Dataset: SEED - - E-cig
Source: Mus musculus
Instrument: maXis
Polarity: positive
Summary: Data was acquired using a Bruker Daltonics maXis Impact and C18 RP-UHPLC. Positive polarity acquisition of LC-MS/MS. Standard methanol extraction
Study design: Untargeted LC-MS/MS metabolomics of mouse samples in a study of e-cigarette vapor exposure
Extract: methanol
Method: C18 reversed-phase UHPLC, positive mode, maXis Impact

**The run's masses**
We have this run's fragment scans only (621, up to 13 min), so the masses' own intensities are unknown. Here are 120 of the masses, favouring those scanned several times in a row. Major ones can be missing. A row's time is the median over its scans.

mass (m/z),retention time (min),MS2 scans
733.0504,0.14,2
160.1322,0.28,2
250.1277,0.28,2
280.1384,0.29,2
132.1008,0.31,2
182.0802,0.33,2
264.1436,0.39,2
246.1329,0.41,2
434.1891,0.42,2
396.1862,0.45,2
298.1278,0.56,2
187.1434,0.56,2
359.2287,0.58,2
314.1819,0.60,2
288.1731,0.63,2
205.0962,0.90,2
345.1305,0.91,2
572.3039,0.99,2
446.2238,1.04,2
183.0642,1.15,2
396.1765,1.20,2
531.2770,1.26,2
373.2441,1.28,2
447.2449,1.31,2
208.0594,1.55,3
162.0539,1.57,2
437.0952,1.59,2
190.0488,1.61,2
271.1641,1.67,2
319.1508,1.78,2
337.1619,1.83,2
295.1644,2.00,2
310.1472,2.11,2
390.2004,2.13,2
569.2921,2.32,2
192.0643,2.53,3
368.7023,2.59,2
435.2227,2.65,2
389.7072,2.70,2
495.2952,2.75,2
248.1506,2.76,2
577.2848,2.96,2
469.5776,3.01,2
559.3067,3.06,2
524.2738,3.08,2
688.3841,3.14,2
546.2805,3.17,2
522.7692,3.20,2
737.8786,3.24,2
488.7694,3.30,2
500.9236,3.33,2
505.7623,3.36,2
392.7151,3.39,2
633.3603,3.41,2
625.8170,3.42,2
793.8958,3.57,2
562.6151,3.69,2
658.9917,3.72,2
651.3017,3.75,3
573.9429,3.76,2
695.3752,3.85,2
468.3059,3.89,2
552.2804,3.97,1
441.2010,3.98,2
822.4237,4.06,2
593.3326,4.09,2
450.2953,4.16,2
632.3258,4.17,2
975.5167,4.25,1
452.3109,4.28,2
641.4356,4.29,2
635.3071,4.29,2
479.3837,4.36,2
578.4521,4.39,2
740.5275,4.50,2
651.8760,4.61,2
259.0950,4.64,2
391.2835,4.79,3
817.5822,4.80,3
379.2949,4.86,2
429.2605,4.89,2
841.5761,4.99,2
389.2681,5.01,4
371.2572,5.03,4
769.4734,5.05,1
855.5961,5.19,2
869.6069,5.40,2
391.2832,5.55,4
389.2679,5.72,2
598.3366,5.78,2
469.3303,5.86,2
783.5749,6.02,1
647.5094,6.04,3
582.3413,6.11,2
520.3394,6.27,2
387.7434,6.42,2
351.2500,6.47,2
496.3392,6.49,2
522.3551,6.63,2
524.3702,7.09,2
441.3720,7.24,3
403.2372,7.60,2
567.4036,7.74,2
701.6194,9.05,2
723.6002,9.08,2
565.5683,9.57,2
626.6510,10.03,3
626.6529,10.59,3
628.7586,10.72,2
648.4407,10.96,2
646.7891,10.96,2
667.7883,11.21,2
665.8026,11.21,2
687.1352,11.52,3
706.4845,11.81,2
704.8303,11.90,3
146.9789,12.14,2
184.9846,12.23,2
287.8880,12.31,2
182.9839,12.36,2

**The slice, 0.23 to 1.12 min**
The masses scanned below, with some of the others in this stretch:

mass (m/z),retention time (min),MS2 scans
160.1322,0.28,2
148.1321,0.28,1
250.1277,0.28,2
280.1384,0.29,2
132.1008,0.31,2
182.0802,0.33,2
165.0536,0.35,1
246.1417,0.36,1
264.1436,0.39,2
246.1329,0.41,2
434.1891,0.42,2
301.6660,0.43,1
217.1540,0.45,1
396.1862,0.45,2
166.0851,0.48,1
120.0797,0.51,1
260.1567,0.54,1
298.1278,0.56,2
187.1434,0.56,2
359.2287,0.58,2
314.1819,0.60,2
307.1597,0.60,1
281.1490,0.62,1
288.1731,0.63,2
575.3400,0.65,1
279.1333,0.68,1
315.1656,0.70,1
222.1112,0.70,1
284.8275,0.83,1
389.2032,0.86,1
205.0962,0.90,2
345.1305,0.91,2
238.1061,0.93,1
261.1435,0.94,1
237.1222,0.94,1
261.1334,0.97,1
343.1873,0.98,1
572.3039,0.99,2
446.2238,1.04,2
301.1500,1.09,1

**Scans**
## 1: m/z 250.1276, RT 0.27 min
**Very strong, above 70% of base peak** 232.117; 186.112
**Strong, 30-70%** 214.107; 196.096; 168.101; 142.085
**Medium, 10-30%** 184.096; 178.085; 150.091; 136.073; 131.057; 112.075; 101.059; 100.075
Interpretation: Ion C10H20NO6+, likely [M+H]+ of C10H19NO6; structure open. Confidence 0.98.
Peak assignments:
  232.117 = C10H18NO5+ (loss of H2O)
  214.107 = C10H16NO4+ (loss of 2 H2O)
  196.096 = C10H14NO3+ (loss of 3 H2O)
  186.112 = C9H16NO3+ (loss of CH2O2 + H2O)
  184.096 = C9H14NO3+
  178.085 = C10H12NO2+
  168.101 = C9H14NO2+
  150.091 = C9H12NO+
  142.085 = C7H12NO2+
  136.073 = C8H10NO+
  112.075 = C6H10NO+
  101.059 = C5H9O2+
  100.075 = C5H10NO+
Possible structures for C10H19NO6 [M+H]+ (probability):
  O=C(O)CCCCNCC(=O)C(O)C(O)CO (in silico), p=0.06
  O=C(O)CCCCNCC1(O)OCC(O)C1O, p=0.05
  something else, p=0.89

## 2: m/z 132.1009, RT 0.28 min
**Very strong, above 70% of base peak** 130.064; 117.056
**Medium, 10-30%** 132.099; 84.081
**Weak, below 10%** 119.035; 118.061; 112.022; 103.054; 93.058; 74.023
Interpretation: Ion formula C6H14NO2+; adduct and structure open. This scan alone may not settle the call. Much of the strong signal is not assigned to this ion.

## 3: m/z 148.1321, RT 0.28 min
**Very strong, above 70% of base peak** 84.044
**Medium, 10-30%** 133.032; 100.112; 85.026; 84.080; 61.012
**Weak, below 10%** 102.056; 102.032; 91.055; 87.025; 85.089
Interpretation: Small ions: 100.112 C6H14N+.

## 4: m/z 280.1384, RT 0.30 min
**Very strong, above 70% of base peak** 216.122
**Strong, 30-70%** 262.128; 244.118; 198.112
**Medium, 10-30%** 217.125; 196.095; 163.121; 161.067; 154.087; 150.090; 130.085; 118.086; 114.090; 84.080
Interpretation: Ion C11H22NO7+, likely [M+H]+ of C11H21NO7; structure open. Confidence 0.98. Class: Carboxylic acids and derivatives.
Peak assignments:
  262.128 = C11H20NO6+ (loss of H2O)
  244.118 = C11H18NO5+ (loss of 2 H2O)
  216.122 = C10H18NO4+ (loss of CH2O2 + H2O)
  198.112 = C10H16NO3+
  196.095 = C10H14NO3+
  150.090 = C9H12NO+
  130.085 = C6H12NO2+
  118.086 = C5H12NO2+
  114.090 = C6H12NO+
  84.080 = C5H10N+
Possible structures for C11H21NO7 [M+H]+ (probability):
  CC(C)C(NCC(=O)C(O)C(O)C(O)CO)C(=O)O, p=0.22
  N-(1-Deoxy-1-fructosyl)valine, CC(C)C(NCC1(O)OC(CO)C(O)C1O)C(=O)O, p=0.20
  N-(1-deoxy-fructopyranos-1-yl)-valine betaine, CC(C)C(NCC1(O)OCC(O)C(O)C1O)C(=O)O, p=0.19
  CC(C)C(NC(C=O)C(O)C(O)C(O)CO)C(=O)O, p=0.08
  something else, p=0.31

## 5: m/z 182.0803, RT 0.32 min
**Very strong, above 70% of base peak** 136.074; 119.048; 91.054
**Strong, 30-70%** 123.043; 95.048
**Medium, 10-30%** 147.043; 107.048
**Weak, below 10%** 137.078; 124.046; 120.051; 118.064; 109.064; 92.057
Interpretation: Level 2: Tyrosine | C9H11NO3 | [M+H]+ | NC(Cc1ccc(O)cc1)C(=O)O. Belongs to Carboxylic acids and derivatives.
Peak assignments:
  147.043 = C9H7O2+ (loss of H2O + NH3)
  136.074 = C8H10NO+ tyrosine immonium
  123.043 = C7H7O2+ (loss of C2H5NO)
  119.048 = C8H7O+ (loss of CH5NO2)
  118.064 = C8H8N+ (loss of CH2O2 + H2O)
  109.064 = C7H9O+ (*Cc1ccc(O)cc1)
  107.048 = C7H7O+ hydroxybenzyl
  95.048 = C6H7O+ (*c1ccc(O)cc1)
  91.054 = C7H7+ benzyl/tropylium

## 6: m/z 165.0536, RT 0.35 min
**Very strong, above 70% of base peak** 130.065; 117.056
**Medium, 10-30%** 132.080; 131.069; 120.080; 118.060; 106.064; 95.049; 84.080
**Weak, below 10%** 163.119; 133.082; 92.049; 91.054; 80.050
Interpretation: Appears at about the same time as scan 5, and together they fit one molecule, C9H11NO3, as [M+H]+ there and [M+H-NH3]+ here. Without that clue: Small ions: 130.065 C9H8N+, 91.054 C7H7+.

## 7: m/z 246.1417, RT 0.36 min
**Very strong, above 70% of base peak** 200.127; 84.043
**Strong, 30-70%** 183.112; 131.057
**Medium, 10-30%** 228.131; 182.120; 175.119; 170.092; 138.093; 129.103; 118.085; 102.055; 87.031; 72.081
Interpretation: Neutral losses: H2O to 228.131. Small ions: 118.085 C5H12NO2+, 84.043 C4H6NO+, 72.081 C4H10N+.

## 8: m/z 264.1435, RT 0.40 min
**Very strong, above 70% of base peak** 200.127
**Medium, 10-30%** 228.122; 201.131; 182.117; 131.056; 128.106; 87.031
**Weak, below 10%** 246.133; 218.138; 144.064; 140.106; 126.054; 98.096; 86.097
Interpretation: Ion C11H22NO6+, likely [M+H]+ of C11H21NO6; structure open. Confidence 0.99. Class: Carboxylic acids and derivatives.
Peak assignments:
  246.133 = C11H20NO5+ (loss of H2O)
  228.122 = C11H18NO4+ (loss of 2 H2O)
  218.138 = C10H20NO4+ (loss of CH2O2)
  200.127 = C10H18NO3+ (loss of CH2O2 + H2O)
  182.117 = C10H16NO2+
  144.064 = C6H10NO3+
  140.106 = C8H14NO+
  128.106 = C7H14NO+
  126.054 = C6H8NO2+
  98.096 = C6H12N+
  86.097 = C5H12N+
Possible structures for C11H21NO6 [M+H]+ (probability):
  CC(C)CC(NCC(=O)C(O)C(O)CO)C(=O)O, p=0.19
  CC(C)CC(NCC1(O)OCC(O)C1O)C(=O)O (in silico), p=0.16
  something else, p=0.65

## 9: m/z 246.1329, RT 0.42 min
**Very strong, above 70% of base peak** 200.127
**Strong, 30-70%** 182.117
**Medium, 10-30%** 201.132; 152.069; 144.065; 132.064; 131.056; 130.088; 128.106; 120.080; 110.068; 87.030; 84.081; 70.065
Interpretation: Elutes with scan 8, and together they fit one molecule, C11H21NO6, as [M+H]+ there and [M+H-H2O]+ here. The ion is then C11H20NO5+.
Peak assignments:
  200.127 = C10H18NO3+ (loss of CH2O2)
  182.117 = C10H16NO2+ (loss of CH2O2 + H2O)
  152.069 = C8H10NO2+
  144.065 = C6H10NO3+
  132.064 = C5H10NO3+
  128.106 = C7H14NO+
  120.080 = C8H10N+
  84.081 = C5H10N+
  70.065 = C4H8N+

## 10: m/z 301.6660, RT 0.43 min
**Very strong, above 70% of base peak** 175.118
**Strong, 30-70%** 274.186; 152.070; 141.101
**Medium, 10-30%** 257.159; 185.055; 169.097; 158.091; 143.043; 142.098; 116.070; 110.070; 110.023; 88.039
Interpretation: Small ions: 88.039 C3H6NO2+.

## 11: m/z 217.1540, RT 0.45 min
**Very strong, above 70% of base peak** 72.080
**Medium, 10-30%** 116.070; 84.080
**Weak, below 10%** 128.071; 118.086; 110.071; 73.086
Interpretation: Ion C10H21N2O3+, likely [M+H]+ of C10H20N2O3; structure open. Confidence 0.96. Class: Carboxylic acids and derivatives.
Peak assignments:
  128.071 = C6H10NO2+ (loss of C4H11NO)
  118.086 = C5H12NO2+ (loss of C5H9NO)
  116.070 = C5H10NO2+
  84.080 = C5H10N+
  72.080 = C4H10N+
Possible structures for C10H20N2O3 [M+H]+ (probability):
  Valylvaline, CC(C)C(N)C(=O)NC(C(=O)O)C(C)C, p=0.16
  something else, p=0.84

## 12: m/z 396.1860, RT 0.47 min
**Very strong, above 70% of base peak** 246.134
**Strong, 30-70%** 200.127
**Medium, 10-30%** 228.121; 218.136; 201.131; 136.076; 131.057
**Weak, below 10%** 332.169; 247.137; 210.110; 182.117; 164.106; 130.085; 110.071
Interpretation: Ion C16H30NO10+, likely [M+H]+ of C16H29NO10; structure open. Confidence 0.78.
Peak assignments:
  332.169 = C15H26NO7+ (loss of CH2O2 + H2O)
  228.121 = C11H18NO4+
  218.136 = C10H20NO4+
  210.110 = C11H16NO3+
  200.127 = C10H18NO3+
  182.117 = C10H16NO2+
  164.106 = C10H14NO+
  136.076 = C8H10NO+
  130.085 = C6H12NO2+

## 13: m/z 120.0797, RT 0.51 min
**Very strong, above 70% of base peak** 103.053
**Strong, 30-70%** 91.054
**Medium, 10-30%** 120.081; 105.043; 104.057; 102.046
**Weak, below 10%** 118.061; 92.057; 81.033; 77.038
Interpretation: Ion formula C8H10N+; adduct and structure open. Confidence 1.00.
Peak assignments:
  120.081 = C8H10N+ (precursor)
  103.053 = C8H7+ (loss of NH3)
  91.054 = C7H7+ (loss of CH3N)
  77.038 = C6H5+ (loss of C2H5N)

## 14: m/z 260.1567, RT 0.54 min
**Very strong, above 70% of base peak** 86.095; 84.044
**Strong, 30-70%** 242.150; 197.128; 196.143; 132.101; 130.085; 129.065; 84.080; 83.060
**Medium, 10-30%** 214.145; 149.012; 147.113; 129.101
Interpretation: Small ions: 86.095 C5H12N+.

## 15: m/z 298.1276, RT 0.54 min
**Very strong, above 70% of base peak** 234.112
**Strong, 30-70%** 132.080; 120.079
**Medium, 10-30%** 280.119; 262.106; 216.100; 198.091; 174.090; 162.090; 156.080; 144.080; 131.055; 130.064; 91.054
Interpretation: Ion C14H20NO6+, likely [M+H]+ of C14H19NO6; structure open. Confidence 0.98. Class: Carboxylic acids and derivatives.
Peak assignments:
  262.106 = C14H16NO4+ (loss of 2 H2O)
  234.112 = C13H16NO3+ (loss of CH2O2 + H2O)
  216.100 = C13H14NO2+
  198.091 = C13H12NO+
  174.090 = C11H12NO+
  162.090 = C10H12NO+
  156.080 = C11H10N+
  144.080 = C10H10N+
  132.080 = C9H10N+
  130.064 = C9H8N+
  120.079 = C8H10N+
  91.054 = C7H7+
Possible structures for C14H19NO6 [M+H]+ (probability):
  O=C(O)C(Cc1ccccc1)NCC1(O)OCC(O)C1O, p=0.28
  O=CC(NC(Cc1ccccc1)C(=O)O)C(O)C(O)CO (in silico), p=0.05
  O=C(O)C(Cc1ccccc1)N=CC(O)C(O)C(O)CO (in silico), p=0.03
  something else, p=0.64

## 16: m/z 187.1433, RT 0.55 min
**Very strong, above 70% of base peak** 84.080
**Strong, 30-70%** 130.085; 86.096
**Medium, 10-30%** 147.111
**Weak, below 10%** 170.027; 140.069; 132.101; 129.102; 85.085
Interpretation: Ion formula C9H19N2O2+; adduct and structure open. Confidence 0.99.
Peak assignments:
  147.111 = C6H15N2O2+ (loss of C3H4)
  132.101 = C6H14NO2+ (loss of C3H5N)
  130.085 = C6H12NO2+ (loss of C3H7N)
  129.102 = C6H13N2O+ (loss of C3H6O)
  86.096 = C5H12N+
  84.080 = C5H10N+

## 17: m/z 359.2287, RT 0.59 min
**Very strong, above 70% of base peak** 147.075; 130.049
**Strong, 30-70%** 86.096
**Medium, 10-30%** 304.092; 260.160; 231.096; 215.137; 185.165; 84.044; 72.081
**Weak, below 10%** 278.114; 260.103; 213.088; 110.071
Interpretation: Ion C16H31N4O5+, likely [M+H]+ of C16H30N4O5; structure open. Confidence 0.94. Class: Polypeptides.
Peak assignments:
  260.160 = C11H22N3O4+ (loss of C5H9NO)
  231.096 = C9H15N2O5+
  215.137 = C10H19N2O3+
  185.165 = C10H21N2O+
  147.075 = C5H11N2O3+
  130.049 = C5H8NO3+
  110.071 = C5H8N3+
  86.096 = C5H12N+
  84.044 = C4H6NO+
  72.081 = C4H10N+

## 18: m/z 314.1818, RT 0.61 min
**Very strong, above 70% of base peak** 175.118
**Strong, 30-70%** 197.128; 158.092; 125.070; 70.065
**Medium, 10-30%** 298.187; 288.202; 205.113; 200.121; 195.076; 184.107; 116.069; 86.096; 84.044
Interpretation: Small ions: 116.069 C5H10NO2+, 86.096 C5H12N+, 84.044 C4H6NO+, 70.065 C4H8N+.

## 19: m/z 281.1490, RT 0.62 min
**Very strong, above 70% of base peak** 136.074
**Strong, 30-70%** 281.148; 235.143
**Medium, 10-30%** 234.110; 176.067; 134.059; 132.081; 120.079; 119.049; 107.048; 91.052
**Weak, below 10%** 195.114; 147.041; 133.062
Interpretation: Ion C14H21N2O4+, likely [M+H]+ of C14H20N2O4; structure open. Confidence 0.77. Class: Carboxylic acids and derivatives.
Peak assignments:
  281.148 = C14H21N2O4+ (precursor)
  235.143 = C13H19N2O2+ (loss of CH2O2)
  234.110 = C13H16NO3+ (loss of CH5NO)
  136.074 = C8H10NO+
  134.059 = C8H8NO+
  132.081 = C9H10N+
  120.079 = C8H10N+
  119.049 = C8H7O+
  107.048 = C7H7O+
  91.052 = C7H7+
Possible structures for C14H20N2O4 [M+H]+ (probability):
  CCCNCC(=O)NC(Cc1ccc(O)cc1)C(=O)O, p=0.11
  CC(C)NCC(=O)NC(Cc1ccc(O)cc1)C(=O)O, p=0.08
  2-(5-aminopentanoylamino)-3-(4-hydroxyphenyl)propanoic acid, NCCCCC(=O)NC(Cc1ccc(O)cc1)C(=O)O, p=0.07
  something else, p=0.74

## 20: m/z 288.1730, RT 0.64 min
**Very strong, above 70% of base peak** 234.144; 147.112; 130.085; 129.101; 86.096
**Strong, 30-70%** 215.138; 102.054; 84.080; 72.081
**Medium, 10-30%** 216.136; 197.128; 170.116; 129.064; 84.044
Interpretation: Tentative formulas, best first: C13H26N3O2S+, score 0.08. Small ions: 102.054 C4H8NO2+, 86.096 C5H12N+, 84.080 C5H10N+, 84.044 C4H6NO+, 72.081 C4H10N+.

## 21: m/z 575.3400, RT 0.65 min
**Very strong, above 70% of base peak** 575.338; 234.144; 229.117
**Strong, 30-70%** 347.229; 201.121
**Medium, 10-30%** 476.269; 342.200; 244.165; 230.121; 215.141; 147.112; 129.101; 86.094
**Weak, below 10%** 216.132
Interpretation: Ion C25H47N6O9+, likely [M+H]+ of C25H46N6O9; structure open. Confidence 0.90. Class: Carboxylic acids and derivatives.
Peak assignments:
  575.338 = C25H47N6O9+ (precursor)
  476.269 = C20H38N5O8+ (loss of C5H9NO)
  342.200 = C16H28N3O5+
  234.144 = C9H20N3O4+
  216.132 = C9H18N3O3+
  215.141 = C15H19O+
  201.121 = C9H17N2O3+
  147.112 = C6H15N2O2+
  129.101 = C6H13N2O+
Possible structures for C25H46N6O9 [M+H]+ (probability):
  CCC(C)C(NC(=O)C(CCC(=O)O)NC(=O)C(N)C(C)C)C(=O)NC(CO)C(=O)NC(CCCCN)C(=O)O (in silico), p=0.13
  something else, p=0.87

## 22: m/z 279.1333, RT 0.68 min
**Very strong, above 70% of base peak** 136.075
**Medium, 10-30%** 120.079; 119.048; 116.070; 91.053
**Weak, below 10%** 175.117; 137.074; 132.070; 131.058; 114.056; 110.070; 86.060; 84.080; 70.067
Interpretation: C14H18N2O4, [M+H]+: tyrosyl-proline or an isomer (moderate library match). C(N)(Cc1ccc(O)cc1)C(=O)N1CCCC1C(=O)O. Compound class: Organic acids and derivatives / Carboxylic acids and derivatives.
Peak assignments:
  136.075 = C8H10NO+
  120.079 = C8H10N+
  119.048 = C8H7O+
  116.070 = C5H10NO2+
  91.053 = C7H7+
  84.080 = C5H10N+

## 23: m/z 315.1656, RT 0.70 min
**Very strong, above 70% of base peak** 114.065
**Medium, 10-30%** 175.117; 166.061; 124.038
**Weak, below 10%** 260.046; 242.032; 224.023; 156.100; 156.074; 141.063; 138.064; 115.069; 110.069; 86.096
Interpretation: Tentative formulas, best first: C13H23N4O5+, score 0.33. Small ions: 86.096 C5H12N+.

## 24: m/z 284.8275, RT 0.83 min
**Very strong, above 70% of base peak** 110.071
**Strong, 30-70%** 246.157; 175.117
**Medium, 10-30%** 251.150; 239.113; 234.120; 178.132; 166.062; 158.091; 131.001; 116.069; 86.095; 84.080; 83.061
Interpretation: Small ions: 84.080 C5H10N+, 83.061 C4H7N2+.

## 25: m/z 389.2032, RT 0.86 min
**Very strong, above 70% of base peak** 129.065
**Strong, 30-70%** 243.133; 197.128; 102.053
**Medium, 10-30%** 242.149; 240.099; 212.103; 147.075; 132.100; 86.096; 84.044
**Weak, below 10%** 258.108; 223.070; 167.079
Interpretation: [M+H]+ of C16H28N4O7; a weak lead is Glu-Gln-Leu, CC(C)CC(NC(=O)C(CCC(N)=O)NC(=O)C(N)CCC(=O)O)C(=O)O or something close to it. Confidence 0.51. Class: Carboxylic acids and derivatives.
Peak assignments:
  243.133 = C11H19N2O4+
  242.149 = C11H20N3O3+
  240.099 = C15H14NO2+
  197.128 = C10H17N2O2+
  167.079 = C8H11N2O2+
  147.075 = C5H11N2O3+
  132.100 = C6H14NO2+
  129.065 = C5H9N2O2+
  86.096 = C5H12N+
  84.044 = C4H6NO+
Possible structures for C16H28N4O7 [M+H]+ (probability):
  Glu-Gln-Leu, CC(C)CC(NC(=O)C(CCC(N)=O)NC(=O)C(N)CCC(=O)O)C(=O)O, p=0.24
  Glu-Gln-Ile, CCC(C)C(NC(=O)C(CCC(N)=O)NC(=O)C(N)CCC(=O)O)C(=O)O, p=0.06
  Gln-Glu-Leu, CC(C)CC(NC(=O)C(CCC(=O)O)NC(=O)C(N)CCC(N)=O)C(=O)O, p=0.03
  something else, p=0.67

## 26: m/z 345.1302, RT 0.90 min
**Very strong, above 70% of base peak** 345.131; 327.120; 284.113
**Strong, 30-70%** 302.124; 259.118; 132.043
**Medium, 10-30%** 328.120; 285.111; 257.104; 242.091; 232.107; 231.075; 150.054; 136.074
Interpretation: Neutral losses: H2O to 327.120, HNCO to 302.124.

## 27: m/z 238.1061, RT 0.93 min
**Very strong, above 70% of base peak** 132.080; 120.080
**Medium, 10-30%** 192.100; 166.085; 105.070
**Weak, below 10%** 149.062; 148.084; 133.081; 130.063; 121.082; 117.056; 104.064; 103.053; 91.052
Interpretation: Ion C12H16NO4+, likely [M+H]+ of C12H15NO4; structure open. Confidence 0.99. Class: Carboxylic acids and derivatives.
Peak assignments:
  192.100 = C11H14NO2+ (loss of CH2O2)
  166.085 = C9H12NO2+ (loss of C3H4O2)
  132.080 = C9H10N+
  130.063 = C9H8N+
  120.080 = C8H10N+
  105.070 = C8H9+
  103.053 = C8H7+
Possible structures for C12H15NO4 [M+H]+ (probability):
  2-[(2-methoxyacetyl)amino]-3-phenylpropanoic acid, COCC(=O)NC(Cc1ccccc1)C(=O)O, p=0.13
  N-lactoyl-phenylalanine, CC(O)C(=O)NC(Cc1ccccc1)C(=O)O, p=0.06
  something else, p=0.81

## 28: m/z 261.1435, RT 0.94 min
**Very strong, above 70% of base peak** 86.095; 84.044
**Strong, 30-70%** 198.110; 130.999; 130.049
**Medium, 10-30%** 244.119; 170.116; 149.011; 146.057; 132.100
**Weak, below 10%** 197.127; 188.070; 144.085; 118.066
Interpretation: [M+H]+ of C11H20N2O5; a weak lead is gamma-Glutamylleucine, CC(C)CC(NC(=O)CCC(N)C(=O)O)C(=O)O or something close to it. Confidence 0.55. Class: Carboxylic acids and derivatives.
Peak assignments:
  198.110 = C10H16NO3+ (loss of CH5NO2)
  197.127 = C10H17N2O2+ (loss of CH2O2 + H2O)
  170.116 = C9H16NO2+ (loss of C2H5NO3)
  132.100 = C6H14NO2+
  130.049 = C5H8NO3+
  86.095 = C5H12N+
  84.044 = C4H6NO+

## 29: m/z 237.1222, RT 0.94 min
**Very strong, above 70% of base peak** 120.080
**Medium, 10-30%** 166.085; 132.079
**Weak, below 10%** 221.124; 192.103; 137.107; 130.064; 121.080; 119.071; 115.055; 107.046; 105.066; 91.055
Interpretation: Ion C12H17N2O3+, likely [M+H]+ of C12H16N2O3; structure open. Confidence 0.96.
Peak assignments:
  166.085 = C9H12NO2+ (loss of C3H5NO)
  137.107 = C8H13N2+
  132.079 = C9H10N+
  130.064 = C9H8N+
  120.080 = C8H10N+
  115.055 = C9H7+
  105.066 = C3H9N2O2+
  91.055 = C7H7+

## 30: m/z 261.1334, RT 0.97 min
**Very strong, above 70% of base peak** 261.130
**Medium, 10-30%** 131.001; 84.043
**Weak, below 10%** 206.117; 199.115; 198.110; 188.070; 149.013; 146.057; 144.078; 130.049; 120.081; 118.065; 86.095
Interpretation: Small ions: 118.065 C8H8N+, 86.095 C5H12N+.

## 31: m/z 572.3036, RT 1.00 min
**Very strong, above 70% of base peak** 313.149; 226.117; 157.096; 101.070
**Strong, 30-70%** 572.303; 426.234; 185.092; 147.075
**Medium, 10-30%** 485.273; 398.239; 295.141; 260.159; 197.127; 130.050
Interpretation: Small ions: 101.070 C4H9N2O+.

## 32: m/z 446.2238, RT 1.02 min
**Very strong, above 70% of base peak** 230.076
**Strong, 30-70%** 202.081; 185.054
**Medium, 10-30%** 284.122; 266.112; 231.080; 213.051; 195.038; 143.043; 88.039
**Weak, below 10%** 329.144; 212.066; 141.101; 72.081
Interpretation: Ion C18H32N5O8+, likely [M+H]+ of C18H31N5O8; structure open. Confidence 0.93. Class: Polypeptides.
Peak assignments:
  329.144 = C13H21N4O6+
  284.122 = C12H18N3O5+
  266.112 = C12H16N3O4+
  230.076 = C8H12N3O5+
  212.066 = C8H10N3O4+
  202.081 = C7H12N3O4+
  195.038 = C8H7N2O4+
  185.054 = C7H9N2O4+
  143.043 = C5H7N2O3+
  141.101 = C7H13N2O+
  88.039 = C3H6NO2+
  72.081 = C4H10N+
Possible structures for C18H31N5O8 [M+H]+ (probability):
  CC(C)C(NC(=O)C(NC(=O)C(CC(N)=O)NC(=O)C(N)CC(=O)O)C(C)C)C(=O)O (in silico), p=0.18
  something else, p=0.82

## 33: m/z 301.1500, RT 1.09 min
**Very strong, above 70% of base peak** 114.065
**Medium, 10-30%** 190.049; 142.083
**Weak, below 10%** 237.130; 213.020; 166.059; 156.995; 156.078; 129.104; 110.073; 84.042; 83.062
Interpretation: Tentative formulas, best first: C12H21N4O5+, score 0.33.

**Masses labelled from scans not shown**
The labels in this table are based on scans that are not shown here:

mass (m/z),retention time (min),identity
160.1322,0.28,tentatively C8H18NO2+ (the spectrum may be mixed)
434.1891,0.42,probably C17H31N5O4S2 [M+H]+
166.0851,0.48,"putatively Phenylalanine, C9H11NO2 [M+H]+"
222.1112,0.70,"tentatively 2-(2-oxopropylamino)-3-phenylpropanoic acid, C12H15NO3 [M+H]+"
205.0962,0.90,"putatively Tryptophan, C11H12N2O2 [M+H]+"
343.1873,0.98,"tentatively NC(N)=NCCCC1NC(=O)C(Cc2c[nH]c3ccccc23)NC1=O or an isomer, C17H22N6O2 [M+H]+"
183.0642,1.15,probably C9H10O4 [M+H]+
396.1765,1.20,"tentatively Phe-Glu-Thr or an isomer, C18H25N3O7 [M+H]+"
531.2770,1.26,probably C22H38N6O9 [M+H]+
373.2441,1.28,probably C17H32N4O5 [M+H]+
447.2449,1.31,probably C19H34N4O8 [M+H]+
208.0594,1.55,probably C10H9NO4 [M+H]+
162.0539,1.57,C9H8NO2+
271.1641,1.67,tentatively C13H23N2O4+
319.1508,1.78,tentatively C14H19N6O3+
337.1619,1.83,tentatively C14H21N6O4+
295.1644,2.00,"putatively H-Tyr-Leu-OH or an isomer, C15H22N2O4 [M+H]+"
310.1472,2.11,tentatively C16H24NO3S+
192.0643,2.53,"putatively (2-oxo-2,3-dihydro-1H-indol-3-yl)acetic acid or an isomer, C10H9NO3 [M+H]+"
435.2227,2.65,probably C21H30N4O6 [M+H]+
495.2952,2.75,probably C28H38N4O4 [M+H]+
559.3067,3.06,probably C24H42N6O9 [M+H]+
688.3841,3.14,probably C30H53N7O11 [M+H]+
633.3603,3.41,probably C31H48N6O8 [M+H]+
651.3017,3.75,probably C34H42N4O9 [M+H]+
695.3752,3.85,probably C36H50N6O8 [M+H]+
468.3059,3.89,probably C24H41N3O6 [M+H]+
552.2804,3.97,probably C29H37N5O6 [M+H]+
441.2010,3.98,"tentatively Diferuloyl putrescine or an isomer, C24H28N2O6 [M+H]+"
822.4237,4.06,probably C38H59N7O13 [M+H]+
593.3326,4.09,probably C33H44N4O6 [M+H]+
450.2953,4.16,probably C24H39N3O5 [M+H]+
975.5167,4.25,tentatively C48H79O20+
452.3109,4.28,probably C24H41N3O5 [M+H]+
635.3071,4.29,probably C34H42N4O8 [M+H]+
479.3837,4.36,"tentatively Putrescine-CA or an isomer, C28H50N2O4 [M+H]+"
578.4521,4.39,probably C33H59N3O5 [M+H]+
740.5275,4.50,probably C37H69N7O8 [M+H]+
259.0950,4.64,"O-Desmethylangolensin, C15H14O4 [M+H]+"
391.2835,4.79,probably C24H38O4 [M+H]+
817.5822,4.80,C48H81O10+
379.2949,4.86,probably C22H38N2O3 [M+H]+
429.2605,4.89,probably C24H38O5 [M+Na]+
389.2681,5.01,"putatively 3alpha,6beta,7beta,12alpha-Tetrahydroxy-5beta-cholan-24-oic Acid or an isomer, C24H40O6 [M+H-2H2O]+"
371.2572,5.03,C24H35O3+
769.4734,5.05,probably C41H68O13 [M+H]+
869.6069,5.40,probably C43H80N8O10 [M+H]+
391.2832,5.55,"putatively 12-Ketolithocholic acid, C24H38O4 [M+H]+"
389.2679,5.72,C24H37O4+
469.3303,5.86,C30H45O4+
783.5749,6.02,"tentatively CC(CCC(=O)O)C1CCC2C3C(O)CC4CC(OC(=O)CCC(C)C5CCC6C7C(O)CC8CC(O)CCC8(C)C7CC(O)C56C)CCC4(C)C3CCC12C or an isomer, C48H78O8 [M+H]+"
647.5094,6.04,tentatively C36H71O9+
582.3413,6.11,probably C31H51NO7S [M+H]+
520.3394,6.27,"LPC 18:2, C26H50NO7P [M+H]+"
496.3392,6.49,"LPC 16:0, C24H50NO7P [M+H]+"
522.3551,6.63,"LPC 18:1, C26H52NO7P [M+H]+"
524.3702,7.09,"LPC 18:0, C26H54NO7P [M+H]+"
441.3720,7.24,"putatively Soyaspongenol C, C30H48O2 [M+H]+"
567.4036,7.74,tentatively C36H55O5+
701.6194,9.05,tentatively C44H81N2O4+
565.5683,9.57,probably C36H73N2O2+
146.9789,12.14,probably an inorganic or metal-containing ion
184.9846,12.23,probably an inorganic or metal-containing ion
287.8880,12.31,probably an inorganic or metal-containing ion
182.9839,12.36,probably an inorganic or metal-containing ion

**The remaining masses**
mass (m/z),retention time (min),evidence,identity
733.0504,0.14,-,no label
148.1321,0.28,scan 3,no label
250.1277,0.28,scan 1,probably C10H19NO6 [M+H]+
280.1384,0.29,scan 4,probably C11H21NO7 [M+H]+
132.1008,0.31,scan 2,probably C6H14NO2+ (the spectrum may be mixed)
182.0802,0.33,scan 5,"putatively Tyrosine, C9H11NO3 [M+H]+"
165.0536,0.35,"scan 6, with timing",probably [M+H-NH3]+ of the molecule that gives 182.0802 (putatively Tyrosine)
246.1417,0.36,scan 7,no label
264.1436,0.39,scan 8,probably C11H21NO6 [M+H]+
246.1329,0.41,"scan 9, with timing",probably [M+H-H2O]+ of the molecule that gives 264.1436 (C11H21NO6)
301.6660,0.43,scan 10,no label
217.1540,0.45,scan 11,probably C10H20N2O3 [M+H]+
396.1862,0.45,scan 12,probably C16H29NO10 [M+H]+
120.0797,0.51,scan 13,C8H10N+
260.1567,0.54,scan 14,no label
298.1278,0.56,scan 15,probably C14H19NO6 [M+H]+
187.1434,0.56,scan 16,C9H19N2O2+
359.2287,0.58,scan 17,probably C16H30N4O5 [M+H]+
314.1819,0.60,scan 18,no label
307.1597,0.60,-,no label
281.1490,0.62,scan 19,probably C14H20N2O4 [M+H]+
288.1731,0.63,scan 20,no label
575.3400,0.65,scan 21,probably C25H46N6O9 [M+H]+
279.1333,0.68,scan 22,"tentatively tyrosyl-proline or an isomer, C14H18N2O4 [M+H]+"
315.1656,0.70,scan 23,no label
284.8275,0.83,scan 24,no label
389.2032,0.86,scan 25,"tentatively Glu-Gln-Leu or an isomer, C16H28N4O7 [M+H]+"
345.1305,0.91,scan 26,no label
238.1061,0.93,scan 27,probably C12H15NO4 [M+H]+
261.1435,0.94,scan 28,"tentatively gamma-Glutamylleucine or an isomer, C11H20N2O5 [M+H]+"
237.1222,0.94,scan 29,probably C12H16N2O3 [M+H]+
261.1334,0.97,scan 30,no label
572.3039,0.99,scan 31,no label
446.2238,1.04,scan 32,probably C18H31N5O8 [M+H]+
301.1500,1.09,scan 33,no label
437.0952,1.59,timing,probably [2M+Na]+ of the molecule that gives 208.0594 (C10H9NO4)
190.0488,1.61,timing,probably [M+H-H2O]+ of the molecule that gives 208.0594 (C10H9NO4)
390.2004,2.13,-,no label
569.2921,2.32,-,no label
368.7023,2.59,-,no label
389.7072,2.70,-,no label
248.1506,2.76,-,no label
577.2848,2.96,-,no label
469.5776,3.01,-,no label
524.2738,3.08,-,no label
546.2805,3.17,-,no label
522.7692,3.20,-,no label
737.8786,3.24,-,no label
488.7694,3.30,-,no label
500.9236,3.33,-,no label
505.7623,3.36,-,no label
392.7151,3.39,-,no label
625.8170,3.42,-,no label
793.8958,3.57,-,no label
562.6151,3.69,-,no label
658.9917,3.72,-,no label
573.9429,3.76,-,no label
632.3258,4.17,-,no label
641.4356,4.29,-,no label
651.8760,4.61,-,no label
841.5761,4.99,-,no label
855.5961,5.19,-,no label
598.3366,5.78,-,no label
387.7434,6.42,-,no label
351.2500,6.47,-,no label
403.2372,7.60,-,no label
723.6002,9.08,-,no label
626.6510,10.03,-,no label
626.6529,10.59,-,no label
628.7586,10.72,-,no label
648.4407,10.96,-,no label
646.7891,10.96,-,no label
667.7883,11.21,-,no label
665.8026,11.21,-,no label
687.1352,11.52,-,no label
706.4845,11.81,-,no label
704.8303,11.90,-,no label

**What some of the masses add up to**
- At 0.33 min, 2 masses probably come from one molecule, putatively Tyrosine (C9H11NO3): 182.0802 [M+H]+ and 165.0536 [M+H-NH3]+.
- At 0.39 min, 2 masses probably come from one molecule, C11H21NO6: 264.1436 [M+H]+ and 246.1329 [M+H-H2O]+.
- At 1.55 min, 3 masses probably come from one molecule, C10H9NO4: 208.0594 [M+H]+, 190.0488 [M+H-H2O]+ and 437.0952 [2M+Na]+.